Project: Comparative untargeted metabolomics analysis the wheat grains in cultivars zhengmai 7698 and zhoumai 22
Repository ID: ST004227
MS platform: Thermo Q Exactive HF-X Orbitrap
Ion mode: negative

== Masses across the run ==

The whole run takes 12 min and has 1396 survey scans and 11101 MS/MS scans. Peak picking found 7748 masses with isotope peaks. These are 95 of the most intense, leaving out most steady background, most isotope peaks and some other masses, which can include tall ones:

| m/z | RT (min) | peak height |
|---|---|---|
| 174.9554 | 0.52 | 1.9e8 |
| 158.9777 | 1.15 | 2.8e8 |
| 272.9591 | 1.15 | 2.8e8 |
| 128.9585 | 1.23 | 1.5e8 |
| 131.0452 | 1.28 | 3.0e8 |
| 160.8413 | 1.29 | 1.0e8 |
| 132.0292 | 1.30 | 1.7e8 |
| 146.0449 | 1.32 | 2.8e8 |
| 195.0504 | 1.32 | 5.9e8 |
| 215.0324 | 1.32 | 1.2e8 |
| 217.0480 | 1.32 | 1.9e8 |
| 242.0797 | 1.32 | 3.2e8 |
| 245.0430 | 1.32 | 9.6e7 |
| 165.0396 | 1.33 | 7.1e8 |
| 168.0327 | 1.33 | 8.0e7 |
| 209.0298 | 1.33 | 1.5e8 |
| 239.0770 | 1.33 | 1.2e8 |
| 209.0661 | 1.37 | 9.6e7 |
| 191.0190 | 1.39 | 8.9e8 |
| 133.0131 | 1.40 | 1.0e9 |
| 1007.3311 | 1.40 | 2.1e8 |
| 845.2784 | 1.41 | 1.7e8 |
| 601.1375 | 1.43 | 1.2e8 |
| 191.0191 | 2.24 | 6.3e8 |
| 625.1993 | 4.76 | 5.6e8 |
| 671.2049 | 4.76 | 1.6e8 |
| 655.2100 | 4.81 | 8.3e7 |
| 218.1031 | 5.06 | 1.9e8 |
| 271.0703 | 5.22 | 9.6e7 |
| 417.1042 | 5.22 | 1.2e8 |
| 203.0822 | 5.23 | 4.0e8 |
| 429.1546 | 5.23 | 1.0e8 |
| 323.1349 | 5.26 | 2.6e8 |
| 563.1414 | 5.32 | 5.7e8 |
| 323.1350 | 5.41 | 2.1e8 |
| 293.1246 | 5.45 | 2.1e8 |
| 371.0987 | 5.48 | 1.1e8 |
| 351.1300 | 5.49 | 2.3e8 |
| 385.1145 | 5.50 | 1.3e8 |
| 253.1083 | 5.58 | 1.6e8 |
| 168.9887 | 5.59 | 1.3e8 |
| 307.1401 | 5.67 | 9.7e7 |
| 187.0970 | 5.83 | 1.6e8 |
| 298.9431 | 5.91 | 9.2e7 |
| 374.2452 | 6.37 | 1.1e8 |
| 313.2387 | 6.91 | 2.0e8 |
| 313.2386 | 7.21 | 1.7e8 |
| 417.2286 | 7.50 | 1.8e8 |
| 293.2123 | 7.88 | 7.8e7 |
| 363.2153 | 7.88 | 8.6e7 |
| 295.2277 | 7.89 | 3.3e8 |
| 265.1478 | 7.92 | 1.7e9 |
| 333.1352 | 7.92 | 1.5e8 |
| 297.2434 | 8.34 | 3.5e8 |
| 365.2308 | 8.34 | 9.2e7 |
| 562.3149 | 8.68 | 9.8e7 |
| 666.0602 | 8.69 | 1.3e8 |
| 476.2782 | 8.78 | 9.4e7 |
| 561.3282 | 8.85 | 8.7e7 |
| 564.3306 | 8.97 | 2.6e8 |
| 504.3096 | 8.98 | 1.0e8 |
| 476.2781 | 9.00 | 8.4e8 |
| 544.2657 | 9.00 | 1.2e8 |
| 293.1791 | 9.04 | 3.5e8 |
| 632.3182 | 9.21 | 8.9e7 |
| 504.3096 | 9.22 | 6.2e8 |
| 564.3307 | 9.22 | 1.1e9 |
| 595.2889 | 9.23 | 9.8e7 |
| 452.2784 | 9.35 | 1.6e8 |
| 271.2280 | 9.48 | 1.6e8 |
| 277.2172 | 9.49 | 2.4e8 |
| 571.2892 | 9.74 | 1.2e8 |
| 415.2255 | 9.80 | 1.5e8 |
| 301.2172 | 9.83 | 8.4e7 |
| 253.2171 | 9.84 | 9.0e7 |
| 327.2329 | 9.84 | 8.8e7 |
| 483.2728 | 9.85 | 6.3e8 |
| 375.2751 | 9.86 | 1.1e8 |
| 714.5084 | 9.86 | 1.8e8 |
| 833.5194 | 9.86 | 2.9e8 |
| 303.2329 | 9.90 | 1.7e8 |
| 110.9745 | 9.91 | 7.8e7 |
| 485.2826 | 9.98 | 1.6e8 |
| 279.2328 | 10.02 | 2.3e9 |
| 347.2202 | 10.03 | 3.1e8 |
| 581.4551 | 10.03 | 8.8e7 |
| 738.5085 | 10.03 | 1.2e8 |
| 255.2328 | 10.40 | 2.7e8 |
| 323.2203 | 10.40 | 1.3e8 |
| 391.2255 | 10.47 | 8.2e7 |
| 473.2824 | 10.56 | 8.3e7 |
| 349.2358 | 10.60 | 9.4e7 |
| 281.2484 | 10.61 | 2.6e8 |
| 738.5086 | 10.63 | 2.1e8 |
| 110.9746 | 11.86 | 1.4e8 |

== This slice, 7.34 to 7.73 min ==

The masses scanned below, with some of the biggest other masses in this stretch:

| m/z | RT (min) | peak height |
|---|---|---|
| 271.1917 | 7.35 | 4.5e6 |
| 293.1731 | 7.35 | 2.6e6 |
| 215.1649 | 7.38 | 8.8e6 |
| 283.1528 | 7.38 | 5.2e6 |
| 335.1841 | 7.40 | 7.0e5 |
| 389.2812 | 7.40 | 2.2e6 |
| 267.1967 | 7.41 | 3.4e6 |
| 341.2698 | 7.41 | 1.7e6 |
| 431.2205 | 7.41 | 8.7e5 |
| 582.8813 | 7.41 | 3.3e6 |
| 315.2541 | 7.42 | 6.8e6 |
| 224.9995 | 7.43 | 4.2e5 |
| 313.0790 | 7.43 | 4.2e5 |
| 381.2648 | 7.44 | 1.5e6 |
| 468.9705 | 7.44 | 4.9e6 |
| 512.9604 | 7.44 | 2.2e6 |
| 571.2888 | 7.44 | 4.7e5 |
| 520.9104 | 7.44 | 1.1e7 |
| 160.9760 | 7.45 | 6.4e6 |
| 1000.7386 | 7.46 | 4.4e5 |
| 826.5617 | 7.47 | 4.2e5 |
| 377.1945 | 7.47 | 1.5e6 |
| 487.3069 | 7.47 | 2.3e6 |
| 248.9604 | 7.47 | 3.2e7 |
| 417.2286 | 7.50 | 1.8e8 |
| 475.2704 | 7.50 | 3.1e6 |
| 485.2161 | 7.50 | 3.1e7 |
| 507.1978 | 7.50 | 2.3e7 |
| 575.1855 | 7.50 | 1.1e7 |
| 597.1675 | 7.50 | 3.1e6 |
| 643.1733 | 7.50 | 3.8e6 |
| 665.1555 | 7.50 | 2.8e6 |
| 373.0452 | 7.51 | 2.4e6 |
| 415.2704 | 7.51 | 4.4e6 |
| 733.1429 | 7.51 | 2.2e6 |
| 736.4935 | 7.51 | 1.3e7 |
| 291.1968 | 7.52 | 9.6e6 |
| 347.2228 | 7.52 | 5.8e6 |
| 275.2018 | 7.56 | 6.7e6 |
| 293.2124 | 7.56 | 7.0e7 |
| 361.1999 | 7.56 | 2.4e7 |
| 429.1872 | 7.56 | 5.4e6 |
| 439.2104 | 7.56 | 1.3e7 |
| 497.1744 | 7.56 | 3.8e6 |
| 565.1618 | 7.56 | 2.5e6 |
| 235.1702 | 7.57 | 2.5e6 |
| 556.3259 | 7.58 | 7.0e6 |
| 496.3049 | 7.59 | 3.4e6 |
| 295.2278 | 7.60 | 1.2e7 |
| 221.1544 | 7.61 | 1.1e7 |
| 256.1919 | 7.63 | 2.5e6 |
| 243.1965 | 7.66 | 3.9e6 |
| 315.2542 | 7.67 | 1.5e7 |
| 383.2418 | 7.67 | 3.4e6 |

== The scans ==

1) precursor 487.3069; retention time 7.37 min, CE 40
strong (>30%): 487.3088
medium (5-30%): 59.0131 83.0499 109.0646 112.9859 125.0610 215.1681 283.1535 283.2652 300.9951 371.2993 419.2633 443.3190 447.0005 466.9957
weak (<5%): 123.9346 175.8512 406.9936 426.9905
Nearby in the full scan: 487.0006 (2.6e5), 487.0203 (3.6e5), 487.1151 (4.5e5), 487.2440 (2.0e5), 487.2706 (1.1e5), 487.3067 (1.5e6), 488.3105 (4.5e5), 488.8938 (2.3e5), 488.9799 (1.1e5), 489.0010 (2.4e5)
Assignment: No formula scored well. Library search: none. The spectrum may be mixed.

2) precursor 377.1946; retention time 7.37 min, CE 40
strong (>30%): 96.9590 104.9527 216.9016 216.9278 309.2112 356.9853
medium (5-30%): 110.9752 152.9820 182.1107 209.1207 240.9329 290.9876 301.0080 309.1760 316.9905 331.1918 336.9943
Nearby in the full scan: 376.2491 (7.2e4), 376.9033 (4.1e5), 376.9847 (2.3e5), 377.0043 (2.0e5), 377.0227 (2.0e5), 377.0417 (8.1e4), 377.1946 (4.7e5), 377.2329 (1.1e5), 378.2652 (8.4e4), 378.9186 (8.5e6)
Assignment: Tentative composition C19H30NaO6-. Another ion of the same compound would help confirm this. Some main peaks are unassigned, so the spectrum may be mixed. The spectrum may be mixed.

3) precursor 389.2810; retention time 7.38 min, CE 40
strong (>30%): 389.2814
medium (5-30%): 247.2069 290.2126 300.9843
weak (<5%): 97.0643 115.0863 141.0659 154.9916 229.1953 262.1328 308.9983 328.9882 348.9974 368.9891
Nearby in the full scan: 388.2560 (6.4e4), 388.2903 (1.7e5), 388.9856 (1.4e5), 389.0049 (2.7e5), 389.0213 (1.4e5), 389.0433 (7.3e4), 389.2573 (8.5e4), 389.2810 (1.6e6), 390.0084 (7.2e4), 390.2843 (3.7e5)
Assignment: No formula scored well. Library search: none.

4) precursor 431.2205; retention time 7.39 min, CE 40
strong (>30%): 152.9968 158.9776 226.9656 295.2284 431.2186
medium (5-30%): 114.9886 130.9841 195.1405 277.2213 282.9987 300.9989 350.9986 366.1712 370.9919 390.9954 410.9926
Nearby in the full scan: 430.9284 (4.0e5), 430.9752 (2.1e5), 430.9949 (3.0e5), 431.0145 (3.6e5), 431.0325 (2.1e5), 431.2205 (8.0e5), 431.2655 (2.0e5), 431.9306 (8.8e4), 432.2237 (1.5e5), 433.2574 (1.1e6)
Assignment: Tentative composition C21H36O7P-. Another ion of the same compound would help confirm this. The spectrum may be mixed.

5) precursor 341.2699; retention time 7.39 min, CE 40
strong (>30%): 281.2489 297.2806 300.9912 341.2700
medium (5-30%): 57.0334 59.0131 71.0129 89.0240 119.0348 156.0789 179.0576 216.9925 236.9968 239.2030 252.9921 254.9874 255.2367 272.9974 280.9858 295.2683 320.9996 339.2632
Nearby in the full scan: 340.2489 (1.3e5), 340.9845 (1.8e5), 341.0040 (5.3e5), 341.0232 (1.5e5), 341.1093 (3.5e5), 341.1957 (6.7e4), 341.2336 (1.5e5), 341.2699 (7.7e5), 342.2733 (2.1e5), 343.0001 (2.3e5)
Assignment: No formula scored well. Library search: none. The spectrum may be mixed.

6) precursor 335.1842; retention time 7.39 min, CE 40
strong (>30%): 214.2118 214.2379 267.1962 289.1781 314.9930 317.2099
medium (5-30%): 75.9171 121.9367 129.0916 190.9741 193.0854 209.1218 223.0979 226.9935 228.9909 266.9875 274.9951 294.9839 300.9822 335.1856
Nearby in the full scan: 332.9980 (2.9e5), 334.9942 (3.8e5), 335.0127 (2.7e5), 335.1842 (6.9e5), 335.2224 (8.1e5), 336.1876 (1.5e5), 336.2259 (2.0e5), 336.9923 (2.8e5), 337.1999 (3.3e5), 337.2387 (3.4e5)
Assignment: Tentative composition C17H28NaO5-. Another ion of the same compound would help confirm this. The spectrum may be mixed.

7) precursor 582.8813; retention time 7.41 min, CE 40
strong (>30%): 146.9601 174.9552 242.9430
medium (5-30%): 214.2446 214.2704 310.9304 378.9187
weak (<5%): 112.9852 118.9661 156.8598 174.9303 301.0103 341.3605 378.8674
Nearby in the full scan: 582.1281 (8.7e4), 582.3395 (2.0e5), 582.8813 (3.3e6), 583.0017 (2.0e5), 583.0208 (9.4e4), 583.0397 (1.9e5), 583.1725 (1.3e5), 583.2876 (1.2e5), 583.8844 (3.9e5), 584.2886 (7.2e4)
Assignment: Reads as inorganic or metal-containing ion.

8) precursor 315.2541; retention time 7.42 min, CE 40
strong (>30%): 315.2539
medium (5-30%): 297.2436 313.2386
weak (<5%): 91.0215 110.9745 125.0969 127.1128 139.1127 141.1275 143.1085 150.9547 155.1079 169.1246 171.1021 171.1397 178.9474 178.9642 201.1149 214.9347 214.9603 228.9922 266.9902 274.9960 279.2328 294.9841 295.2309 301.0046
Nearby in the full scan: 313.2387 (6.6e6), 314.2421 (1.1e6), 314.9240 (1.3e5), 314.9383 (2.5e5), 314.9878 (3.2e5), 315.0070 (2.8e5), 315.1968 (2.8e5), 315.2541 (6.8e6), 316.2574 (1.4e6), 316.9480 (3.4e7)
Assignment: The ion is C18H35O4-.

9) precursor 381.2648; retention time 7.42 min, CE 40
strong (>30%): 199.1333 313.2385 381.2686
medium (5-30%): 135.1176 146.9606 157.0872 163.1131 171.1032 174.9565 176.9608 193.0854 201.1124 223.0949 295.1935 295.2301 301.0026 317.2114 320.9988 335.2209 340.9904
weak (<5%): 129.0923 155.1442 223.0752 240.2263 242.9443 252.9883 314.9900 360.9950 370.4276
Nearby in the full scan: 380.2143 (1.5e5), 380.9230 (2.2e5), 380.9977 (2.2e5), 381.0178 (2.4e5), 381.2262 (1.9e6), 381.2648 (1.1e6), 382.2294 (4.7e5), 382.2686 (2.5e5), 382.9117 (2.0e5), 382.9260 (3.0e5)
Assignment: Precursor loses C2H6O to 335.2209. No formula scored well. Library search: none. The spectrum may be mixed.

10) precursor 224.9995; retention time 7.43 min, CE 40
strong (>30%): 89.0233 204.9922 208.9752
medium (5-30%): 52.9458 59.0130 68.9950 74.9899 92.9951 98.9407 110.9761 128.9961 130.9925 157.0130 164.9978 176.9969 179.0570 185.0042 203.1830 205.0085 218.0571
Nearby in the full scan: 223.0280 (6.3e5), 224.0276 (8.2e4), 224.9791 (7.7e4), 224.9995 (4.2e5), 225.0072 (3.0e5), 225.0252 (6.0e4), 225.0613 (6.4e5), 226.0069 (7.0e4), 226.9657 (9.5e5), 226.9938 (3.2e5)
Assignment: Precursor loses HF to 204.9922. No formula scored well. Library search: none. The spectrum may be mixed.

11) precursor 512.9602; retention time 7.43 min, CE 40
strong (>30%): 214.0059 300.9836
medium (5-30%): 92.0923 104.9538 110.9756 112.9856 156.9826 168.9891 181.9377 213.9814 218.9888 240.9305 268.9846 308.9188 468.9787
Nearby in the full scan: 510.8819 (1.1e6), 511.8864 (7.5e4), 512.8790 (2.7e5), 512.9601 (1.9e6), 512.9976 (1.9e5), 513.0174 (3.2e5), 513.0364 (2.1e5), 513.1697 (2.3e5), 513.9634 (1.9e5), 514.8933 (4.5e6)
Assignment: Reads as inorganic or metal-containing ion.

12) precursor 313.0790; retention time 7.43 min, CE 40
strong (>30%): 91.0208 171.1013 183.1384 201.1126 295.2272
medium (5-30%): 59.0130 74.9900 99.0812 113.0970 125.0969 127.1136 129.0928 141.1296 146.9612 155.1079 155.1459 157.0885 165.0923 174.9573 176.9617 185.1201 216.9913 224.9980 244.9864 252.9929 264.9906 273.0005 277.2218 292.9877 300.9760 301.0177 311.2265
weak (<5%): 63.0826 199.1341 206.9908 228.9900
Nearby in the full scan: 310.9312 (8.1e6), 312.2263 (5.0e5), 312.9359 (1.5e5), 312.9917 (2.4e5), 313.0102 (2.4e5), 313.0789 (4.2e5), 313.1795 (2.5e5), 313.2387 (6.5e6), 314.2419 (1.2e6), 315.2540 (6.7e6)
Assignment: No formula scored well. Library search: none. The spectrum may be mixed.

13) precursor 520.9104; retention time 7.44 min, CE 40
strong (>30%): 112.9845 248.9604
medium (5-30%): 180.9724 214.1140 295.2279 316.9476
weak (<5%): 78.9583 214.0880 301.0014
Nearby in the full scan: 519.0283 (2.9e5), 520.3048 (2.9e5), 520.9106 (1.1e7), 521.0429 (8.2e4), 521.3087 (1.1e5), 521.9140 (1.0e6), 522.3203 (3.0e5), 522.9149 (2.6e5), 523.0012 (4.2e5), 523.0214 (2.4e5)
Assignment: Reads as inorganic or metal-containing ion.

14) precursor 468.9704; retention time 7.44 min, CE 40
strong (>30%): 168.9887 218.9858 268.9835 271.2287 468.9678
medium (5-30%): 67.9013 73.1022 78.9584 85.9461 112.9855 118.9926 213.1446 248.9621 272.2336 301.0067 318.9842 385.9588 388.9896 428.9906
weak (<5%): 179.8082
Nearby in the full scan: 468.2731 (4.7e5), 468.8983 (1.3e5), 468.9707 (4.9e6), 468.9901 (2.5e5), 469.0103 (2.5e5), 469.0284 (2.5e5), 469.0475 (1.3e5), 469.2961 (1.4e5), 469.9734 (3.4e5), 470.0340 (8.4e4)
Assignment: Reads as inorganic or metal-containing ion.

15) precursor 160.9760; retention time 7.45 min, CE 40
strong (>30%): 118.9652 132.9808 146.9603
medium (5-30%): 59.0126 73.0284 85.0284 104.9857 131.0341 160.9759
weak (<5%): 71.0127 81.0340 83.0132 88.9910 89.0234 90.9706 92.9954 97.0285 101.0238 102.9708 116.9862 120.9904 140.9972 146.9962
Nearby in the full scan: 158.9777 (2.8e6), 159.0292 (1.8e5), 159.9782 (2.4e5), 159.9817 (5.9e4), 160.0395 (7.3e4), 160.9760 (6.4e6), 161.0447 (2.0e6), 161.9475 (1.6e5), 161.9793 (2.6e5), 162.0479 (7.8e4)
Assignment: Precursor loses CO to 132.9808, C2H2O to 118.9652. No formula scored well. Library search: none.

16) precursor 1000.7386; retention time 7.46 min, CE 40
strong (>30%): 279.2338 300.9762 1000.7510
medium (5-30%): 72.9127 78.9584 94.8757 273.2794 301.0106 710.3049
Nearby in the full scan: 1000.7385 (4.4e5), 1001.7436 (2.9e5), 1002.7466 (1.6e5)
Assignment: Tentative composition C59H103NO9P-.

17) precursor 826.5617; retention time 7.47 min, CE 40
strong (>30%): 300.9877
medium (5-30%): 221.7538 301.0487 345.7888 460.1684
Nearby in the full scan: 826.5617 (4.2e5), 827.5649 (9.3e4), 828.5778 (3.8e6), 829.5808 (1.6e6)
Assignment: Tentative composition C45H81NO10P-.

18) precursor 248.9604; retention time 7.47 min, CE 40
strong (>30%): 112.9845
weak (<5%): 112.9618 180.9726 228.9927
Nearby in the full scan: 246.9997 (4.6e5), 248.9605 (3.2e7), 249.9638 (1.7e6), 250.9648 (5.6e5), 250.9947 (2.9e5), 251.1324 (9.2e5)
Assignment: Reads as salt cluster ion (C4O4F6Na-).

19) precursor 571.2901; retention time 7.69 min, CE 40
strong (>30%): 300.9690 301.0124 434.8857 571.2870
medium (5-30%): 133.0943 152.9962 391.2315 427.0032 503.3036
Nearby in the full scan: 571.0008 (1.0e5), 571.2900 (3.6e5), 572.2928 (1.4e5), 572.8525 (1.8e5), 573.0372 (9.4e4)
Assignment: Tentative composition C25H48O12P-. A better scan would help confirm this.

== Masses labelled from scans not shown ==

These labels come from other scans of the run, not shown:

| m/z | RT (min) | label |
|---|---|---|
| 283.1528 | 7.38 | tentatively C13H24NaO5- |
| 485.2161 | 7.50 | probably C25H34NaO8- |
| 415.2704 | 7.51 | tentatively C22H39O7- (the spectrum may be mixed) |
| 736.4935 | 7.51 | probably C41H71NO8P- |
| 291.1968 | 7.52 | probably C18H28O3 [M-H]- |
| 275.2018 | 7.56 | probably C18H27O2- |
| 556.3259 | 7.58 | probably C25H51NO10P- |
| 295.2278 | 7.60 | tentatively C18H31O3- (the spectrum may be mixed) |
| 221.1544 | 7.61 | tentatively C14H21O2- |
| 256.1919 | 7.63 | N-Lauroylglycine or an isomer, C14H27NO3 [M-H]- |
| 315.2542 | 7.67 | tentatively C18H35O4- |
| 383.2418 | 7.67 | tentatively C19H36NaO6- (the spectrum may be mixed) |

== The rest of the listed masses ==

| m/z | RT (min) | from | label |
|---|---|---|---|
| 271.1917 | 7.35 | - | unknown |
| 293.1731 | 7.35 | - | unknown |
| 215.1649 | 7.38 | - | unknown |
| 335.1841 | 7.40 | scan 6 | tentatively C17H28NaO5- (the spectrum may be mixed) |
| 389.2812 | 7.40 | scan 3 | unknown |
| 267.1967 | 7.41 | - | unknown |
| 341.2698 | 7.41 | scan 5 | unknown |
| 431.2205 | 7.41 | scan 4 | tentatively C21H36O7P- (the spectrum may be mixed) |
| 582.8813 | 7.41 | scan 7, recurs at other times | probably an inorganic or metal-containing ion (perhaps background, or a peak's tail) |
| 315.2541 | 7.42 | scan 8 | probably C18H35O4- |
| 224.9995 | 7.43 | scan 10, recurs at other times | unknown (perhaps background, or a peak's tail) |
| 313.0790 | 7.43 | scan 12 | unknown |
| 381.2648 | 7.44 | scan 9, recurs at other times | unknown (perhaps background, or a peak's tail) |
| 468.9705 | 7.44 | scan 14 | probably an inorganic or metal-containing ion |
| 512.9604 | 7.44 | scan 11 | probably an inorganic or metal-containing ion |
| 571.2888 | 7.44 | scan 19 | tentatively C25H48O12P- |
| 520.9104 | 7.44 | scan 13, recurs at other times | probably an inorganic or metal-containing ion (perhaps background, or a peak's tail) |
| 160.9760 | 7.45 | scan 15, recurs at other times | unknown (perhaps background, or a peak's tail) |
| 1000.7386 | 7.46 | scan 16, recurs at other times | tentatively C59H103NO9P- (perhaps background, or a peak's tail) |
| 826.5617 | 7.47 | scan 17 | tentatively C45H81NO10P- |
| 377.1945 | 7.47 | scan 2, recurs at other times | tentatively C19H30NaO6- (the spectrum may be mixed) (perhaps background, or a peak's tail) |
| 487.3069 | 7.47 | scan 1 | unknown |
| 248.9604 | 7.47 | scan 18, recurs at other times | probably a salt cluster ion (perhaps background, or a peak's tail) |
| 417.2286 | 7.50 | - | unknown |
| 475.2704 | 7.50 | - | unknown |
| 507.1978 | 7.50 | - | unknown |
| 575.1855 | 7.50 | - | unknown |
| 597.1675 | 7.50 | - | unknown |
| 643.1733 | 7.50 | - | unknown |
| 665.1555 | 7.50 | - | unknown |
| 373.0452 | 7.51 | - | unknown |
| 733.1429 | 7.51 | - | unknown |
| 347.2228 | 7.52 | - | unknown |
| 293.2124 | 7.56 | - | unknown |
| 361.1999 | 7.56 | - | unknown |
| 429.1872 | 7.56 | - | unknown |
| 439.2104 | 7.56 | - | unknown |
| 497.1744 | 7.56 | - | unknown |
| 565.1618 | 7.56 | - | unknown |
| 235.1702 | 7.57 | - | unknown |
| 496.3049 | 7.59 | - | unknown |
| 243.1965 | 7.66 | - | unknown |